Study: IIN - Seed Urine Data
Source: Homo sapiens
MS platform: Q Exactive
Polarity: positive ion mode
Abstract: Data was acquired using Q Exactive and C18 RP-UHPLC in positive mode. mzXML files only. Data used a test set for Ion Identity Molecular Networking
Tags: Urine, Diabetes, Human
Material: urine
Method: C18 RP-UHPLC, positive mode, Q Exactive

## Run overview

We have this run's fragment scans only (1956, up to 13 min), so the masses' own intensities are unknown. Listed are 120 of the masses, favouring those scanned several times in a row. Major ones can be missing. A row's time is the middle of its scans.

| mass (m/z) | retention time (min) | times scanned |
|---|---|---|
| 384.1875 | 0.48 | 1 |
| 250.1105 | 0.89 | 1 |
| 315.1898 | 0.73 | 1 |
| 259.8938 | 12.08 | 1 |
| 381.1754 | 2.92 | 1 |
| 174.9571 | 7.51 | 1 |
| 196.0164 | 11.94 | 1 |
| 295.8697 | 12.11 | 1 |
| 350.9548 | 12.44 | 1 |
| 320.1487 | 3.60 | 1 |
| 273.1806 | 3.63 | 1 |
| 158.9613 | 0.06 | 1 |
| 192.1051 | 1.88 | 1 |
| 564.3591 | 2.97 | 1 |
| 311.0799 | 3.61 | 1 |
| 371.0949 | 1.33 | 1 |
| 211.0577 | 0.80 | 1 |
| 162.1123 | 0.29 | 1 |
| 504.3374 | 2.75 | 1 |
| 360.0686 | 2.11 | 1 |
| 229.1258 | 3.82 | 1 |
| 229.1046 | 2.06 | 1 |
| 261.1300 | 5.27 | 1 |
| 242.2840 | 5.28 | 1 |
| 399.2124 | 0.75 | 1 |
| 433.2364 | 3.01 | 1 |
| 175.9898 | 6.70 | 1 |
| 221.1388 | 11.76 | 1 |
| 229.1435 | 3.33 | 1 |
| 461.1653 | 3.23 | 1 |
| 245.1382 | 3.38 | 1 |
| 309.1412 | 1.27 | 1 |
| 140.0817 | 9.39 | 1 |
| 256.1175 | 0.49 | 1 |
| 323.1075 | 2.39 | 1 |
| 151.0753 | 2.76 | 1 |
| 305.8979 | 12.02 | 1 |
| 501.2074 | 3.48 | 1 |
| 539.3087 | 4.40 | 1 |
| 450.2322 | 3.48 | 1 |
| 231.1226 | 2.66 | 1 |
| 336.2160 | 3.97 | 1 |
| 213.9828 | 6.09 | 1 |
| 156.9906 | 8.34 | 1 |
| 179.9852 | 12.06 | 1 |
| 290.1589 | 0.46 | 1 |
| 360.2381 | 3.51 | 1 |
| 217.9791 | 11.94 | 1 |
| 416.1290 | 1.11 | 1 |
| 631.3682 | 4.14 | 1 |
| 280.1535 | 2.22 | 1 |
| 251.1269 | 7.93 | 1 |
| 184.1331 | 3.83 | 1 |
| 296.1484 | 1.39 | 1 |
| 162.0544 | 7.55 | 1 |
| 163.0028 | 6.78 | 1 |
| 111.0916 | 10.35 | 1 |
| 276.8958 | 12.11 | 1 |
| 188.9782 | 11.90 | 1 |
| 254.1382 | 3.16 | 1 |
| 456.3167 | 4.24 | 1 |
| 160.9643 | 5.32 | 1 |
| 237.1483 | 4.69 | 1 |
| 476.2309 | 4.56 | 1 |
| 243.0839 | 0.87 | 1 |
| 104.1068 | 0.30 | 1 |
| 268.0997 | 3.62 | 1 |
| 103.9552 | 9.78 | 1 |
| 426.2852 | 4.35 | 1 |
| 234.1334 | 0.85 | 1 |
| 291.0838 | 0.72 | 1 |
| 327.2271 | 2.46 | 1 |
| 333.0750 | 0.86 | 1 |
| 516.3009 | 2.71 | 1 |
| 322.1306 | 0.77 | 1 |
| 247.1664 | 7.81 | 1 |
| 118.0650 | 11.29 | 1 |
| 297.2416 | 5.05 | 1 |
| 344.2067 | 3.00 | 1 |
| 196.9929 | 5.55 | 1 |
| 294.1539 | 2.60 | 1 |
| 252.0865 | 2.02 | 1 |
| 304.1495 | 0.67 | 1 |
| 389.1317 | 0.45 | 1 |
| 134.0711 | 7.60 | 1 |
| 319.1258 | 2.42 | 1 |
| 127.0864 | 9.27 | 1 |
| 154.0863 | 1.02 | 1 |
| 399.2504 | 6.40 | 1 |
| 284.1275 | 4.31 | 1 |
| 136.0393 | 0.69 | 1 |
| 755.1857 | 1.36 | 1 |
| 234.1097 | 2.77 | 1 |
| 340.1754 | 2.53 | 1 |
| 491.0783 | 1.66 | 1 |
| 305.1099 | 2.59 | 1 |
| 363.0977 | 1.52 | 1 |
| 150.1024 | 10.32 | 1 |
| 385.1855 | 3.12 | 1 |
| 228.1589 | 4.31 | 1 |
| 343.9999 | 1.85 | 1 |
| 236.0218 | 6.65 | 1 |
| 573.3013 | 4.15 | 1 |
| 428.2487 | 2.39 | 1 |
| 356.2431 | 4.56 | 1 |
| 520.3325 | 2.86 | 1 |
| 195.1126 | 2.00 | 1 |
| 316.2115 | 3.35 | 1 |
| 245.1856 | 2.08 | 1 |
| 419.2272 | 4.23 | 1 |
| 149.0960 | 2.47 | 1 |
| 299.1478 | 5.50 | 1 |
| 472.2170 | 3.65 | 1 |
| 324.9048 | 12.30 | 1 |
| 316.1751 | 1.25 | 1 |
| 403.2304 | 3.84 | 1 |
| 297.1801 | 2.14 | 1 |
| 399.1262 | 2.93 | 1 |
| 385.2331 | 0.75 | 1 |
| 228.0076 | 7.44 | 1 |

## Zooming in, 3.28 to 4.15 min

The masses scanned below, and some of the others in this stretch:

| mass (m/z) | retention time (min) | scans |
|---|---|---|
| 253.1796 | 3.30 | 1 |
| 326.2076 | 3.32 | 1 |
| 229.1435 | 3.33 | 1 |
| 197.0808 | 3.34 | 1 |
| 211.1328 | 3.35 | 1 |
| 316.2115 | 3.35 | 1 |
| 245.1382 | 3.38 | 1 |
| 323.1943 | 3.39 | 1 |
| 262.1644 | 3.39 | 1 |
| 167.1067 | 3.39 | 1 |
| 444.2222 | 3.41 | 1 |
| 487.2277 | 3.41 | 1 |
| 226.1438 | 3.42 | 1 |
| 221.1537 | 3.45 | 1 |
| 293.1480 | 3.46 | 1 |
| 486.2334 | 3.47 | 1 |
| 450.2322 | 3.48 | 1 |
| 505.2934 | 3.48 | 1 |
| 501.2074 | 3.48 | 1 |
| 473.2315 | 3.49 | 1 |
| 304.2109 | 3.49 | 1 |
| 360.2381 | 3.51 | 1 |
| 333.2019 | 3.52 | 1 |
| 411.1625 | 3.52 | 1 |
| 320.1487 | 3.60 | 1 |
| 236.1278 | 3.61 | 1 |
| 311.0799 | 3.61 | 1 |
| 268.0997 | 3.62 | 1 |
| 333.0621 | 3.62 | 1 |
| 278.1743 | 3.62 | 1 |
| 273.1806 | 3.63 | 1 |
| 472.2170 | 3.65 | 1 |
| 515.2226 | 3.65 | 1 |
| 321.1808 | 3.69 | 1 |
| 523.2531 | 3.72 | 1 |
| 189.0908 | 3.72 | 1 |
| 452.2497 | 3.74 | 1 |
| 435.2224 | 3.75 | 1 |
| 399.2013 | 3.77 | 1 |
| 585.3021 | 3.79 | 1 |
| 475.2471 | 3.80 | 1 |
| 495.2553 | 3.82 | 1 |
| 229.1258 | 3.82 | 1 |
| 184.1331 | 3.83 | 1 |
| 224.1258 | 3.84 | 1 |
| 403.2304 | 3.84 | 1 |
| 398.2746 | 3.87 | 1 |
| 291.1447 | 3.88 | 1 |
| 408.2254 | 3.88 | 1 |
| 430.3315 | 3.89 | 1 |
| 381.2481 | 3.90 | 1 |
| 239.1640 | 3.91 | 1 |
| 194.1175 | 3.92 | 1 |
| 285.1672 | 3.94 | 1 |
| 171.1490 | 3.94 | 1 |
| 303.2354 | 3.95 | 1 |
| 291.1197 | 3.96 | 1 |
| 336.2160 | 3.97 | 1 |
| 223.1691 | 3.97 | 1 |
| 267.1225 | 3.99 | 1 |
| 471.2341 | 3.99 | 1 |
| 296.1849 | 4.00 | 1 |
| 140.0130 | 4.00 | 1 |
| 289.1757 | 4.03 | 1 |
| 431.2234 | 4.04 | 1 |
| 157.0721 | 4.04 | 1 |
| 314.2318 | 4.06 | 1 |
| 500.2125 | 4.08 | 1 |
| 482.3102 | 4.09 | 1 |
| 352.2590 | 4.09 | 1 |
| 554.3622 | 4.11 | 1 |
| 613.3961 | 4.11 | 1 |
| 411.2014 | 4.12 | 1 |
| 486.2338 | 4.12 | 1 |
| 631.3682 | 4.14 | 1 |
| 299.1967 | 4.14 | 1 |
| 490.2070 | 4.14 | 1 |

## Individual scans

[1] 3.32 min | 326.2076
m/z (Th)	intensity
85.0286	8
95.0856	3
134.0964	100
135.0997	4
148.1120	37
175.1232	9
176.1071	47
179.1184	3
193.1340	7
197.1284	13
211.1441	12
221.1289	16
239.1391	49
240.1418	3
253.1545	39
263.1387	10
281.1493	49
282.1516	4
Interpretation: Tentative composition C16H28N3O4+. Confidence 0.59.
Assigned peaks: m/z 85.0286 C4H5O2+; m/z 134.0964 C9H12N+; m/z 148.1120 C10H14N+; m/z 175.1232 C11H15N2+; m/z 176.1071 C11H14NO+; m/z 193.1340 C11H17N2O+; m/z 197.1284 C10H17N2O2+; m/z 211.1441 C11H19N2O2+; m/z 221.1289 C12H17N2O2+; m/z 239.1391 C12H19N2O3+; m/z 253.1545 C13H21N2O3+; m/z 263.1387 C14H19N2O3+; m/z 281.1493 C14H21N2O4+

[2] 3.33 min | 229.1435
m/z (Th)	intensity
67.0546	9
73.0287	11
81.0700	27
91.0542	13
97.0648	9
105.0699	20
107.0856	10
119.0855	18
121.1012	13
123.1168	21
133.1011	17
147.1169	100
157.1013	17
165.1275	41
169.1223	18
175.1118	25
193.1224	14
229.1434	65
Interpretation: [M+H]+ of C12H20O4. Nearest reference: FA 12:2;O2; the fit is partial. Class: fatty acid.
Assigned peaks: m/z 67.0546 C5H7+; m/z 81.0700 C6H9+; m/z 91.0542 C7H7+; m/z 97.0648 C6H9O+; m/z 105.0699 C8H9+; m/z 107.0856 C8H11+; m/z 119.0855 C9H11+; m/z 121.1012 C9H13+; m/z 123.1168 C9H15+; m/z 133.1011 C10H13+; m/z 147.1169 C11H15+; m/z 157.1013 C12H13+; m/z 165.1275 C11H17O+; m/z 175.1118 C12H15O+; m/z 193.1224 C12H17O2+; m/z 229.1434 C12H21O4+ precursor

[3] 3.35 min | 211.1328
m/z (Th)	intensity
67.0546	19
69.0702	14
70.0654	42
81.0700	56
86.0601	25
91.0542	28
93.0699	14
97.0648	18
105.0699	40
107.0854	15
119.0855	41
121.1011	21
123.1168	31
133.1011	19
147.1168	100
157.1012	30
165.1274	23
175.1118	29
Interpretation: Comes out with scan 2, and together they fit one molecule, C12H20O4, as [M+H]+ there and [M+H-H2O]+ here. Without that clue: Precursor loses 2 H2O to 175.1118, CH2O2 to 165.1274, 3 H2O to 157.1012, CH2O2 + H2O to 147.1168. Small ions: 165.1274 C11H17O+, 147.1168 C11H15+, 133.1011 C10H13+, 123.1168 C9H15+, 121.1011 C9H13+, 119.0855 C9H11+, 107.0854 C8H11+, 105.0699 C8H9+, 97.0648 C6H9O+, 93.0699 C7H9+, 91.0542 C7H7+, 81.0700 C6H9+, 69.0702 C5H9+, 67.0546 C5H7+.

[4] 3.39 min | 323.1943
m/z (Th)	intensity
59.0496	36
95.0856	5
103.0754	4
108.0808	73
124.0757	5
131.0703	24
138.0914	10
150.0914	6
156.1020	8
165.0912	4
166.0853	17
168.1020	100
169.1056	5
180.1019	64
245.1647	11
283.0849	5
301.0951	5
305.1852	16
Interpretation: Tentative composition C17H27N2O4+. Confidence 0.64.
Assigned peaks: m/z 59.0496 C3H7O+; m/z 95.0856 C7H11+; m/z 103.0754 C5H11O2+; m/z 108.0808 C7H10N+; m/z 124.0757 C7H10NO+; m/z 131.0703 C6H11O3+; m/z 138.0914 C8H12NO+; m/z 150.0914 C9H12NO+; m/z 156.1020 C8H14NO2+; m/z 165.0912 C10H13O2+; m/z 166.0853 C9H12NO2+; m/z 168.1020 C9H14NO2+; m/z 180.1019 C10H14NO2+; m/z 245.1647 C15H21N2O+; m/z 305.1852 C17H25N2O3+

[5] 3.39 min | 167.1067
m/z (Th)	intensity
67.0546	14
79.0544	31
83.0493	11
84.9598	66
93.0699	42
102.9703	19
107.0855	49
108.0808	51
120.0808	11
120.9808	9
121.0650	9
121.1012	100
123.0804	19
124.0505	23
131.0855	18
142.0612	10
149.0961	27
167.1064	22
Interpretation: Precursor loses H2O to 149.0961, 2 H2O to 131.0855, CH2O2 to 121.1012, C2H4O2 to 107.0855. Small ions: 149.0961 C10H13O+, 124.0505 C5H6N3O+, 123.0804 C8H11O+, 121.1012 C9H13+, 121.0650 C8H9O+, 120.0808 C8H10N+, 108.0808 C7H10N+, 107.0855 C8H11+, 93.0699 C7H9+, 83.0493 C5H7O+, 79.0544 C6H7+, 67.0546 C5H7+.

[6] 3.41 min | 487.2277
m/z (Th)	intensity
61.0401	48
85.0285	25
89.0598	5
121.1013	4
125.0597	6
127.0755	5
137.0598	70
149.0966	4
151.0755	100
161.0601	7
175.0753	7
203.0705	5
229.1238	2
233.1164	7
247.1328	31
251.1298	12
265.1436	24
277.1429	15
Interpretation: Formula candidates: C22H35N2O10+ 0.61. Assuming C22H35N2O10+: assigned ions: 277.1429 C16H21O4+, 265.1436 C15H21O4+, 247.1328 C15H19O3+, 233.1164 C14H17O3+, 203.0705 C12H11O3+, 175.0753 C11H11O2+, 161.0601 C10H9O2+, 151.0755 C9H11O2+, 137.0598 C8H9O2+, 127.0755 C7H11O2+, 125.0597 C7H9O2+, 89.0598 C4H9O2+, 85.0285 C4H5O2+.

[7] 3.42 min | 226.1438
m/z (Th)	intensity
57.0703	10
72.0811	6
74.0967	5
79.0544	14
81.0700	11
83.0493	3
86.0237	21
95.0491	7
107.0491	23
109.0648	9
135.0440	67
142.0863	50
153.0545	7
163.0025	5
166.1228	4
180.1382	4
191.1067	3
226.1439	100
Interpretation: The ion is C12H20NO3+. Confidence 0.99.
Assigned peaks: m/z 57.0703 C4H9+; m/z 72.0811 C4H10N+; m/z 74.0967 C4H12N+; m/z 79.0544 C6H7+; m/z 81.0700 C6H9+; m/z 83.0493 C5H7O+; m/z 86.0237 C3H4NO2+; m/z 95.0491 C6H7O+; m/z 107.0491 C7H7O+; m/z 109.0648 C7H9O+; m/z 142.0863 C7H12NO2+; m/z 153.0545 C8H9O3+; m/z 166.1228 C10H16NO+; m/z 180.1382 C11H18NO+; m/z 191.1067 C12H15O2+; m/z 226.1439 C12H20NO3+ precursor

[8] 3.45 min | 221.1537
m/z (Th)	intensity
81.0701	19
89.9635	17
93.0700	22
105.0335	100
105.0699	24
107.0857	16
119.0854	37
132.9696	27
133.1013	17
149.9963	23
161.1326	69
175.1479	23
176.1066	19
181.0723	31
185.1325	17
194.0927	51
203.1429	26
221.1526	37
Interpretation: Ion C14H21O2+, likely [M+H]+ of C14H20O2; structure open. Confidence 0.73.
Assigned peaks: m/z 81.0701 C6H9+; m/z 93.0700 C7H9+; m/z 105.0335 C7H5O+; m/z 105.0699 C8H9+; m/z 107.0857 C8H11+; m/z 119.0854 C9H11+; m/z 133.1013 C10H13+; m/z 161.1326 C12H17+; m/z 175.1479 C13H19+; m/z 185.1325 C14H17+; m/z 203.1429 C14H19O+; m/z 221.1526 C14H21O2+ precursor

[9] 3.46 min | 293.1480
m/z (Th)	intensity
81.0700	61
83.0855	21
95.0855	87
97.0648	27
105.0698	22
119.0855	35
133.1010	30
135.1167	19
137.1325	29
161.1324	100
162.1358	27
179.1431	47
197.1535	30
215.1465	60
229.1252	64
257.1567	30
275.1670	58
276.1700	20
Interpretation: Ion C13H22N2NaO4+, likely [M+Na]+ of C13H22N2O4; structure open. This scan alone may not settle the call. Confidence 0.78.
Assigned peaks: m/z 81.0700 C6H9+; m/z 83.0855 C6H11+; m/z 95.0855 C7H11+; m/z 97.0648 C6H9O+; m/z 105.0698 C8H9+; m/z 119.0855 C9H11+; m/z 133.1010 C10H13+; m/z 135.1167 C10H15+; m/z 137.1325 C10H17+; m/z 161.1324 C12H17+; m/z 179.1431 C12H19O+; m/z 197.1535 C12H21O2+

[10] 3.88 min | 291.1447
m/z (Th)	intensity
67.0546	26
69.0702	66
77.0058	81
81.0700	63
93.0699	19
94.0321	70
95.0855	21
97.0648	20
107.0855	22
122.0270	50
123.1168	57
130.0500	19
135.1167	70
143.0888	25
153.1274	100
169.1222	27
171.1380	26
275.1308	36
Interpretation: Tentative composition C13H24NO4S+. What was isolated is the M+1 isotope of that ion. Confidence 0.79.

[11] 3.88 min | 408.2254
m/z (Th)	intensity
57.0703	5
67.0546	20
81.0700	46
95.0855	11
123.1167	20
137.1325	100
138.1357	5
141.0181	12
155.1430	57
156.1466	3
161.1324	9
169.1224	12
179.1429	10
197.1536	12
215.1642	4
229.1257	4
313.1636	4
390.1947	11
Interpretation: Small ions: 169.1224 C10H17O2+, 161.1324 C12H17+, 155.1430 C10H19O+, 141.0181 C6H5O4+, 137.1325 C10H17+, 123.1167 C9H15+, 95.0855 C7H11+, 81.0700 C6H9+, 67.0546 C5H7+. Formula candidates: C22H31N3NaO3+ 0.18.

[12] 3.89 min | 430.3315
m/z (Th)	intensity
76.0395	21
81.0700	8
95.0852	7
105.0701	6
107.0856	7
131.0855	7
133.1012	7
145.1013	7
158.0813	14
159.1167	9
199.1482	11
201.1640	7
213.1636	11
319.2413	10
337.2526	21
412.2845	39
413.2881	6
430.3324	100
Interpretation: Tentative composition C27H44NO3+. Confidence 0.53.
Assigned peaks: m/z 76.0395 C2H6NO2+; m/z 81.0700 C6H9+; m/z 95.0852 C7H11+; m/z 105.0701 C8H9+; m/z 107.0856 C8H11+; m/z 131.0855 C10H11+; m/z 133.1012 C10H13+; m/z 145.1013 C11H13+; m/z 158.0813 C7H12NO3+; m/z 159.1167 C12H15+; m/z 199.1482 C15H19+; m/z 201.1640 C15H21+; m/z 213.1636 C16H21+; m/z 319.2413 C24H31+; m/z 337.2526 C24H33O+; m/z 430.3324 C27H44NO3+ precursor

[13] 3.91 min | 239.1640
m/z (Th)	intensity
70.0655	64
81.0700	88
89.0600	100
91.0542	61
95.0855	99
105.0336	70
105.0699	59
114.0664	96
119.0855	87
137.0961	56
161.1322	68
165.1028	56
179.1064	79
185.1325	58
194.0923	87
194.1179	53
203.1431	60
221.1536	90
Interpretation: Precursor loses H2O to 221.1536, 2 H2O to 203.1431, 3 H2O to 185.1325. Small ions: 165.1028 C9H13N2O+, 161.1322 C12H17+, 137.0961 C9H13O+, 119.0855 C9H11+, 105.0699 C8H9+, 95.0855 C7H11+, 91.0542 C7H7+, 89.0600 C4H9O2+, 81.0700 C6H9+.

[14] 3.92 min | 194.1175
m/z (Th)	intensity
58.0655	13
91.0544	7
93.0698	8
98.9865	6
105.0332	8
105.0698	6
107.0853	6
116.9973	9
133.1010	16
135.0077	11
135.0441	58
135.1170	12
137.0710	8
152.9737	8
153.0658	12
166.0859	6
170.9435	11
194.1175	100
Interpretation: Ion C11H16NO2+, likely [M+H]+ of C11H15NO2; structure open. Confidence 0.79.
Assigned peaks: m/z 58.0655 C3H8N+; m/z 91.0544 C7H7+; m/z 93.0698 C7H9+; m/z 105.0332 C7H5O+; m/z 105.0698 C8H9+; m/z 107.0853 C8H11+; m/z 133.1010 C10H13+; m/z 135.0441 C8H7O2+; m/z 135.1170 C10H15+; m/z 166.0859 C9H12NO2+; m/z 194.1175 C11H16NO2+ precursor

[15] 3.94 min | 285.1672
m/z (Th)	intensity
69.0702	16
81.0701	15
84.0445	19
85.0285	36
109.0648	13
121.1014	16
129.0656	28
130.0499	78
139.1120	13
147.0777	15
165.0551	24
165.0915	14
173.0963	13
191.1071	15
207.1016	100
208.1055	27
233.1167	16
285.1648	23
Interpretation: Small ions: 121.1014 C9H13+, 85.0285 C4H5O2+, 84.0445 C4H6NO+, 81.0701 C6H9+, 69.0702 C5H9+.

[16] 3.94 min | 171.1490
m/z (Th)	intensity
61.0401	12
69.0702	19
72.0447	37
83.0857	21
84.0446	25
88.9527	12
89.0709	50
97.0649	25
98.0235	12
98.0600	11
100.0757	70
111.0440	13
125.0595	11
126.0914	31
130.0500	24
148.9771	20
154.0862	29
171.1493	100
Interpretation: Ion C9H19N2O+, likely [M+H]+ of C9H18N2O; structure open. Confidence 0.83.
Assigned peaks: m/z 69.0702 C5H9+; m/z 72.0447 C3H6NO+; m/z 83.0857 C6H11+; m/z 84.0446 C4H6NO+; m/z 89.0709 C3H9N2O+; m/z 97.0649 C6H9O+; m/z 98.0600 C5H8NO+; m/z 100.0757 C5H10NO+; m/z 126.0914 C7H12NO+; m/z 171.1493 C9H19N2O+ precursor

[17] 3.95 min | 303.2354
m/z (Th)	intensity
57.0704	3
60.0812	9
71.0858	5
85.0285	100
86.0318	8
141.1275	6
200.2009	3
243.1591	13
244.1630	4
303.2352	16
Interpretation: Small ions: 141.1275 C9H17O+, 85.0285 C4H5O2+, 60.0812 C3H10N+. Formula candidates: C17H35O2S+ 0.46.

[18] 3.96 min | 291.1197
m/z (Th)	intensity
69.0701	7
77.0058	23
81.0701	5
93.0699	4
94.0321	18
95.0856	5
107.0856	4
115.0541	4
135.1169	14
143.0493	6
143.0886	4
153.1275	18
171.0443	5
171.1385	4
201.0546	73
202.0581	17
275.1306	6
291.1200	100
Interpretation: Tentative composition C14H20NaO5+. Another ion of the same compound would help confirm this.

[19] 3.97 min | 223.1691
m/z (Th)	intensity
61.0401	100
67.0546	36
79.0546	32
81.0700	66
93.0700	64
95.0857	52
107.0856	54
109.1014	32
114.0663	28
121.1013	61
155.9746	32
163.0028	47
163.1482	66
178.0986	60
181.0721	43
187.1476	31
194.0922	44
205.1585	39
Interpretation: The ion is C14H23O2+. Confidence 0.99.
Assigned peaks: m/z 67.0546 C5H7+; m/z 79.0546 C6H7+; m/z 81.0700 C6H9+; m/z 93.0700 C7H9+; m/z 95.0857 C7H11+; m/z 107.0856 C8H11+; m/z 109.1014 C8H13+; m/z 121.1013 C9H13+; m/z 163.1482 C12H19+; m/z 187.1476 C14H19+; m/z 205.1585 C14H21O+

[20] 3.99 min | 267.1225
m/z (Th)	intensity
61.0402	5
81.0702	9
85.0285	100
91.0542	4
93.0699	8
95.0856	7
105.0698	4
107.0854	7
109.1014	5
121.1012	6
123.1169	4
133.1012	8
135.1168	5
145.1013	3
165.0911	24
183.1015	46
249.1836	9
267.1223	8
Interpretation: Tentative composition C14H19O5+. The call may need more than this one scan. Confidence 0.67.
Assigned peaks: m/z 81.0702 C6H9+; m/z 85.0285 C4H5O2+; m/z 91.0542 C7H7+; m/z 93.0699 C7H9+; m/z 95.0856 C7H11+; m/z 105.0698 C8H9+; m/z 107.0854 C8H11+; m/z 109.1014 C8H13+; m/z 121.1012 C9H13+; m/z 123.1169 C9H15+; m/z 133.1012 C10H13+; m/z 135.1168 C10H15+; m/z 165.0911 C10H13O2+; m/z 183.1015 C10H15O3+; m/z 267.1223 C14H19O5+ precursor

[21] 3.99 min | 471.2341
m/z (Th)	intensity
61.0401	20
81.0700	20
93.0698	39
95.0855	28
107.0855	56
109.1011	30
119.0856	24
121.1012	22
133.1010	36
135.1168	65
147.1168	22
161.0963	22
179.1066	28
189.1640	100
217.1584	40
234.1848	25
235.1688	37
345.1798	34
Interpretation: Small ions: 147.1168 C11H15+, 135.1168 C10H15+, 133.1010 C10H13+, 121.1012 C9H13+, 119.0856 C9H11+, 109.1011 C8H13+, 107.0855 C8H11+, 95.0855 C7H11+, 93.0698 C7H9+, 81.0700 C6H9+. Formula candidates: C22H35N2O9+ 0.29.

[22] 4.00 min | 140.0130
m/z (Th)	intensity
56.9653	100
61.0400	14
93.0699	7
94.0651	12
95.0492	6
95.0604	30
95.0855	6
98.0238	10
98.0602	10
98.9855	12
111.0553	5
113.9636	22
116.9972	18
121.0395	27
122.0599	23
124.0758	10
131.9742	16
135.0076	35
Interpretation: Not annotated.

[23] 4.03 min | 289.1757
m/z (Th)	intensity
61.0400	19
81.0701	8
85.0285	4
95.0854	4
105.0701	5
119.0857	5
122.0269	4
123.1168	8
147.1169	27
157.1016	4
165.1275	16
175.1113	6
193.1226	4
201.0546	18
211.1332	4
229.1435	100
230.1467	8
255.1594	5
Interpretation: Small ions: 165.1275 C11H17O+, 147.1169 C11H15+, 123.1168 C9H15+, 105.0701 C8H9+, 81.0701 C6H9+. Formula candidates: C13H25N2O5+ 0.40.

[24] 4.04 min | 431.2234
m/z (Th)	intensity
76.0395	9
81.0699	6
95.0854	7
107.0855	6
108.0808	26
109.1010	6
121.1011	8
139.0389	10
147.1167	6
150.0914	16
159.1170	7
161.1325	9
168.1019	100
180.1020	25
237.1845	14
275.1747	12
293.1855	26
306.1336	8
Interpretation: Small ions: 161.1325 C12H17+, 159.1170 C12H15+, 150.0914 C9H12NO+, 147.1167 C11H15+, 139.0389 C7H7O3+, 121.1011 C9H13+, 109.1010 C8H13+, 108.0808 C7H10N+, 107.0855 C8H11+, 95.0854 C7H11+, 81.0699 C6H9+, 76.0395 C2H6NO2+.

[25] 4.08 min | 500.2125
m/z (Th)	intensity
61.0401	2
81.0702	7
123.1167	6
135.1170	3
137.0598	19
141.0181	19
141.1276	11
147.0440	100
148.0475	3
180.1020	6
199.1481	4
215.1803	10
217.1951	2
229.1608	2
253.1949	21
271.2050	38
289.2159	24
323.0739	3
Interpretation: Ion C23H34NO11+, likely [M+NH4]+ of C23H30O11; structure open. Confidence 0.85.
Assigned peaks: m/z 81.0702 C6H9+; m/z 123.1167 C9H15+; m/z 137.0598 C8H9O2+; m/z 141.0181 C6H5O4+; m/z 141.1276 C9H17O+; m/z 147.0440 C9H7O2+; m/z 180.1020 C10H14NO2+; m/z 215.1803 C16H23+; m/z 253.1949 C19H25+; m/z 271.2050 C19H27O+; m/z 289.2159 C19H29O2+

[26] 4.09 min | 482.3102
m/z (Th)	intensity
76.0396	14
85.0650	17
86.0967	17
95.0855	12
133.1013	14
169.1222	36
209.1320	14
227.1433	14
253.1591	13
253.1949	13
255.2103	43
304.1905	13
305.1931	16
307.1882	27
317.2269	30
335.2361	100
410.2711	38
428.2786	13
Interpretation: Tentative composition C26H44NO7+. Confidence 0.63.
Assigned peaks: m/z 76.0396 C2H6NO2+; m/z 85.0650 C5H9O+; m/z 86.0967 C5H12N+; m/z 95.0855 C7H11+; m/z 133.1013 C10H13+; m/z 169.1222 C10H17O2+; m/z 209.1320 C16H17+; m/z 227.1433 C16H19O+; m/z 253.1591 C18H21O+; m/z 253.1949 C19H25+; m/z 255.2103 C19H27+; m/z 304.1905 C18H26NO3+; m/z 317.2269 C24H29+; m/z 335.2361 C24H31O+; m/z 428.2786 C26H38NO4+

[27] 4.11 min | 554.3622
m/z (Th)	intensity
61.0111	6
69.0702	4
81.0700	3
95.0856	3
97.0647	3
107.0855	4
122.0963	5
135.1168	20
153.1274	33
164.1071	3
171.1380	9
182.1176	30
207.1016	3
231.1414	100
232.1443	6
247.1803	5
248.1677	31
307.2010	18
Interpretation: Small ions: 171.1380 C10H19O2+, 153.1274 C10H17O+, 135.1168 C10H15+. Formula candidates: C29H52N3O5S+ 0.09.

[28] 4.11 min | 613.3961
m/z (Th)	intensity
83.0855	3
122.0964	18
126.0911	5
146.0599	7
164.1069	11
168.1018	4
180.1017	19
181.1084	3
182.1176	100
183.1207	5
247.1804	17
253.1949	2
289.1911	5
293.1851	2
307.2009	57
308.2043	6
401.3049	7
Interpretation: The ion at 307.2009 would be the monomer if this is a proton-bound dimer. Small ions: 164.1069 C10H14NO+, 122.0964 C8H12N+. Formula candidates: C34H53N4O6+ 0.10.

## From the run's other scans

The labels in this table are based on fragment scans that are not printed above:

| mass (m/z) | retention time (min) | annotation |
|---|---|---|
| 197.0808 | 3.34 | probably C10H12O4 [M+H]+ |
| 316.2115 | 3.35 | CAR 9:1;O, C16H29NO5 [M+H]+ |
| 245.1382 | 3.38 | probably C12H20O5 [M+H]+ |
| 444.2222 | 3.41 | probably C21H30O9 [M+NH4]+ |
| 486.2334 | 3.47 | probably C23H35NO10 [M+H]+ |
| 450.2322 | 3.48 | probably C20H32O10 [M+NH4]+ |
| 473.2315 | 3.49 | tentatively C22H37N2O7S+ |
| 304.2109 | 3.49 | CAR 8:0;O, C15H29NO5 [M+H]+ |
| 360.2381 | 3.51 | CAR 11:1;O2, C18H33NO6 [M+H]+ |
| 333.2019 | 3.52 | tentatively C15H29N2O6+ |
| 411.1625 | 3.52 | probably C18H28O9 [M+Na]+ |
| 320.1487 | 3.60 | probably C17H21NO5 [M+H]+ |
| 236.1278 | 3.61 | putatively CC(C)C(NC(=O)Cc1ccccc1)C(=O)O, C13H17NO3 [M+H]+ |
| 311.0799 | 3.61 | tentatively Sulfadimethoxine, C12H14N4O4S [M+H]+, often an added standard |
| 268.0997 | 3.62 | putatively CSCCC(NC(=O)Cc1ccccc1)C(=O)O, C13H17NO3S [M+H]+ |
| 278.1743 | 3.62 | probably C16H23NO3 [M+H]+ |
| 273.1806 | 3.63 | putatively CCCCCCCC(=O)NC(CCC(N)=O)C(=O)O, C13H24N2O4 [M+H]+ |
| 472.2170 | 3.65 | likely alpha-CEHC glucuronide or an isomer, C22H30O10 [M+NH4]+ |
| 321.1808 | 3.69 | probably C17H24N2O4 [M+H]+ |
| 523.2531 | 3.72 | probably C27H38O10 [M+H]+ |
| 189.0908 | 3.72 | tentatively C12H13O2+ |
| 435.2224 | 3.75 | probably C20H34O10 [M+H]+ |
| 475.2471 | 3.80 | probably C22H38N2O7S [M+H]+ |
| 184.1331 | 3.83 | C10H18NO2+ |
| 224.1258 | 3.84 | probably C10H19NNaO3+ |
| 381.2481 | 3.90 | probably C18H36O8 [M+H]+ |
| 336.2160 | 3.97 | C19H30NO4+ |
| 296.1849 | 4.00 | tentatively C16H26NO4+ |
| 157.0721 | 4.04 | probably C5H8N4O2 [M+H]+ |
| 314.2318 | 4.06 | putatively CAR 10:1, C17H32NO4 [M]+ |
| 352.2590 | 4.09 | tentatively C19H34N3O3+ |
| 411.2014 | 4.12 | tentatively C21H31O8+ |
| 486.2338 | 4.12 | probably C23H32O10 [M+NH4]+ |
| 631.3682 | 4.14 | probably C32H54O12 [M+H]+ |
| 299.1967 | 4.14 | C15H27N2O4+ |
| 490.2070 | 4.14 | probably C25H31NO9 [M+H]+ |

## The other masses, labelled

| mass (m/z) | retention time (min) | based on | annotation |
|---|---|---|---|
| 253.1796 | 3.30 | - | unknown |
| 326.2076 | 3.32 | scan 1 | tentatively C16H28N3O4+ |
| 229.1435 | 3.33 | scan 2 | tentatively FA 12:2;O2 or an isomer, C12H20O4 [M+H]+ |
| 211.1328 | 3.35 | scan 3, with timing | probably [M+H-H2O]+ of the molecule that gives 229.1435 (tentatively FA 12:2;O2 or an isomer) |
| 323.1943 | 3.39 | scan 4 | tentatively C17H27N2O4+ |
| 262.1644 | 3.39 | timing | probably [M+NH4]+ of the molecule that gives 245.1382 (C12H20O5) |
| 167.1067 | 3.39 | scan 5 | unknown |
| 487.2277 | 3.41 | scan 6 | unknown |
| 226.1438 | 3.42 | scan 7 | C12H20NO3+ |
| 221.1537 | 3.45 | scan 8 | probably C14H20O2 [M+H]+ |
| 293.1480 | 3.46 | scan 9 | probably C13H22N2O4 [M+Na]+ |
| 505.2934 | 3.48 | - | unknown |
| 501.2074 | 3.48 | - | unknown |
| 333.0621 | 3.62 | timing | probably [M+Na]+ of the molecule that gives 311.0799 (tentatively Sulfadimethoxine), often an added standard |
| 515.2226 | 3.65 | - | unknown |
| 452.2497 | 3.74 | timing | probably [M+NH4]+ of the molecule that gives 435.2224 (C20H34O10) |
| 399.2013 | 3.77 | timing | probably [M+H-2H2O]+ of the molecule that gives 435.2224 (C20H34O10) |
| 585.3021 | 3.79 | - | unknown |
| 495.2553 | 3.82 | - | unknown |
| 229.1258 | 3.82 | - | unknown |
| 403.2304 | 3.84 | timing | probably [M+Na]+ of the molecule that gives 381.2481 (C18H36O8) |
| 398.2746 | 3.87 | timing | probably [M+NH4]+ of the molecule that gives 381.2481 (C18H36O8) |
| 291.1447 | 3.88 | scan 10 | perhaps an isotope peak of C13H24NO4S+ |
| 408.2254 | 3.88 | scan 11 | unknown |
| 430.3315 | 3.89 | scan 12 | tentatively C27H44NO3+ |
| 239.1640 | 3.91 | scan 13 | unknown |
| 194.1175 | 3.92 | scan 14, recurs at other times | probably C11H15NO2 [M+H]+ (perhaps background, or a peak's tail) |
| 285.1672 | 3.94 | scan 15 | unknown |
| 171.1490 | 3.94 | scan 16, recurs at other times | probably C9H18N2O [M+H]+ (perhaps background, or a peak's tail) |
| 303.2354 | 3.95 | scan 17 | unknown |
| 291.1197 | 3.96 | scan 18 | tentatively C14H20NaO5+ |
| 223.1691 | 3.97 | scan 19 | C14H23O2+ |
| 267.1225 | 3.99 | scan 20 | tentatively C14H19O5+ |
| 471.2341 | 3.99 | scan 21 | unknown |
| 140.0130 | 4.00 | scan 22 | unknown |
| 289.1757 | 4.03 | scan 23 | unknown |
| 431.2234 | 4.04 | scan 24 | unknown |
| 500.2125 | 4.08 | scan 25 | probably C23H30O11 [M+NH4]+ |
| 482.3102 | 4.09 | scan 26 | tentatively C26H44NO7+ |
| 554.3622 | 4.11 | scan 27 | unknown |
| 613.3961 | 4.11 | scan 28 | unknown |

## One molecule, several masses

- At 3.33 min, 2 masses probably come from one molecule, tentatively FA 12:2;O2 or an isomer (C12H20O4): 229.1435 [M+H]+ and 211.1328 [M+H-H2O]+.
- At 3.38 min, 2 masses probably come from one molecule, C12H20O5: 245.1382 [M+H]+ and 262.1644 [M+NH4]+.
- At 3.61 min, 2 masses probably come from one molecule, tentatively Sulfadimethoxine (C12H14N4O4S), often an added standard: 311.0799 [M+H]+ and 333.0621 [M+Na]+.
- At 3.75 min, 3 masses probably come from one molecule, C20H34O10: 435.2224 [M+H]+, 452.2497 [M+NH4]+ and 399.2013 [M+H-2H2O]+.
- At 3.90 min, 3 masses probably come from one molecule, C18H36O8: 381.2481 [M+H]+, 403.2304 [M+Na]+ and 398.2746 [M+NH4]+.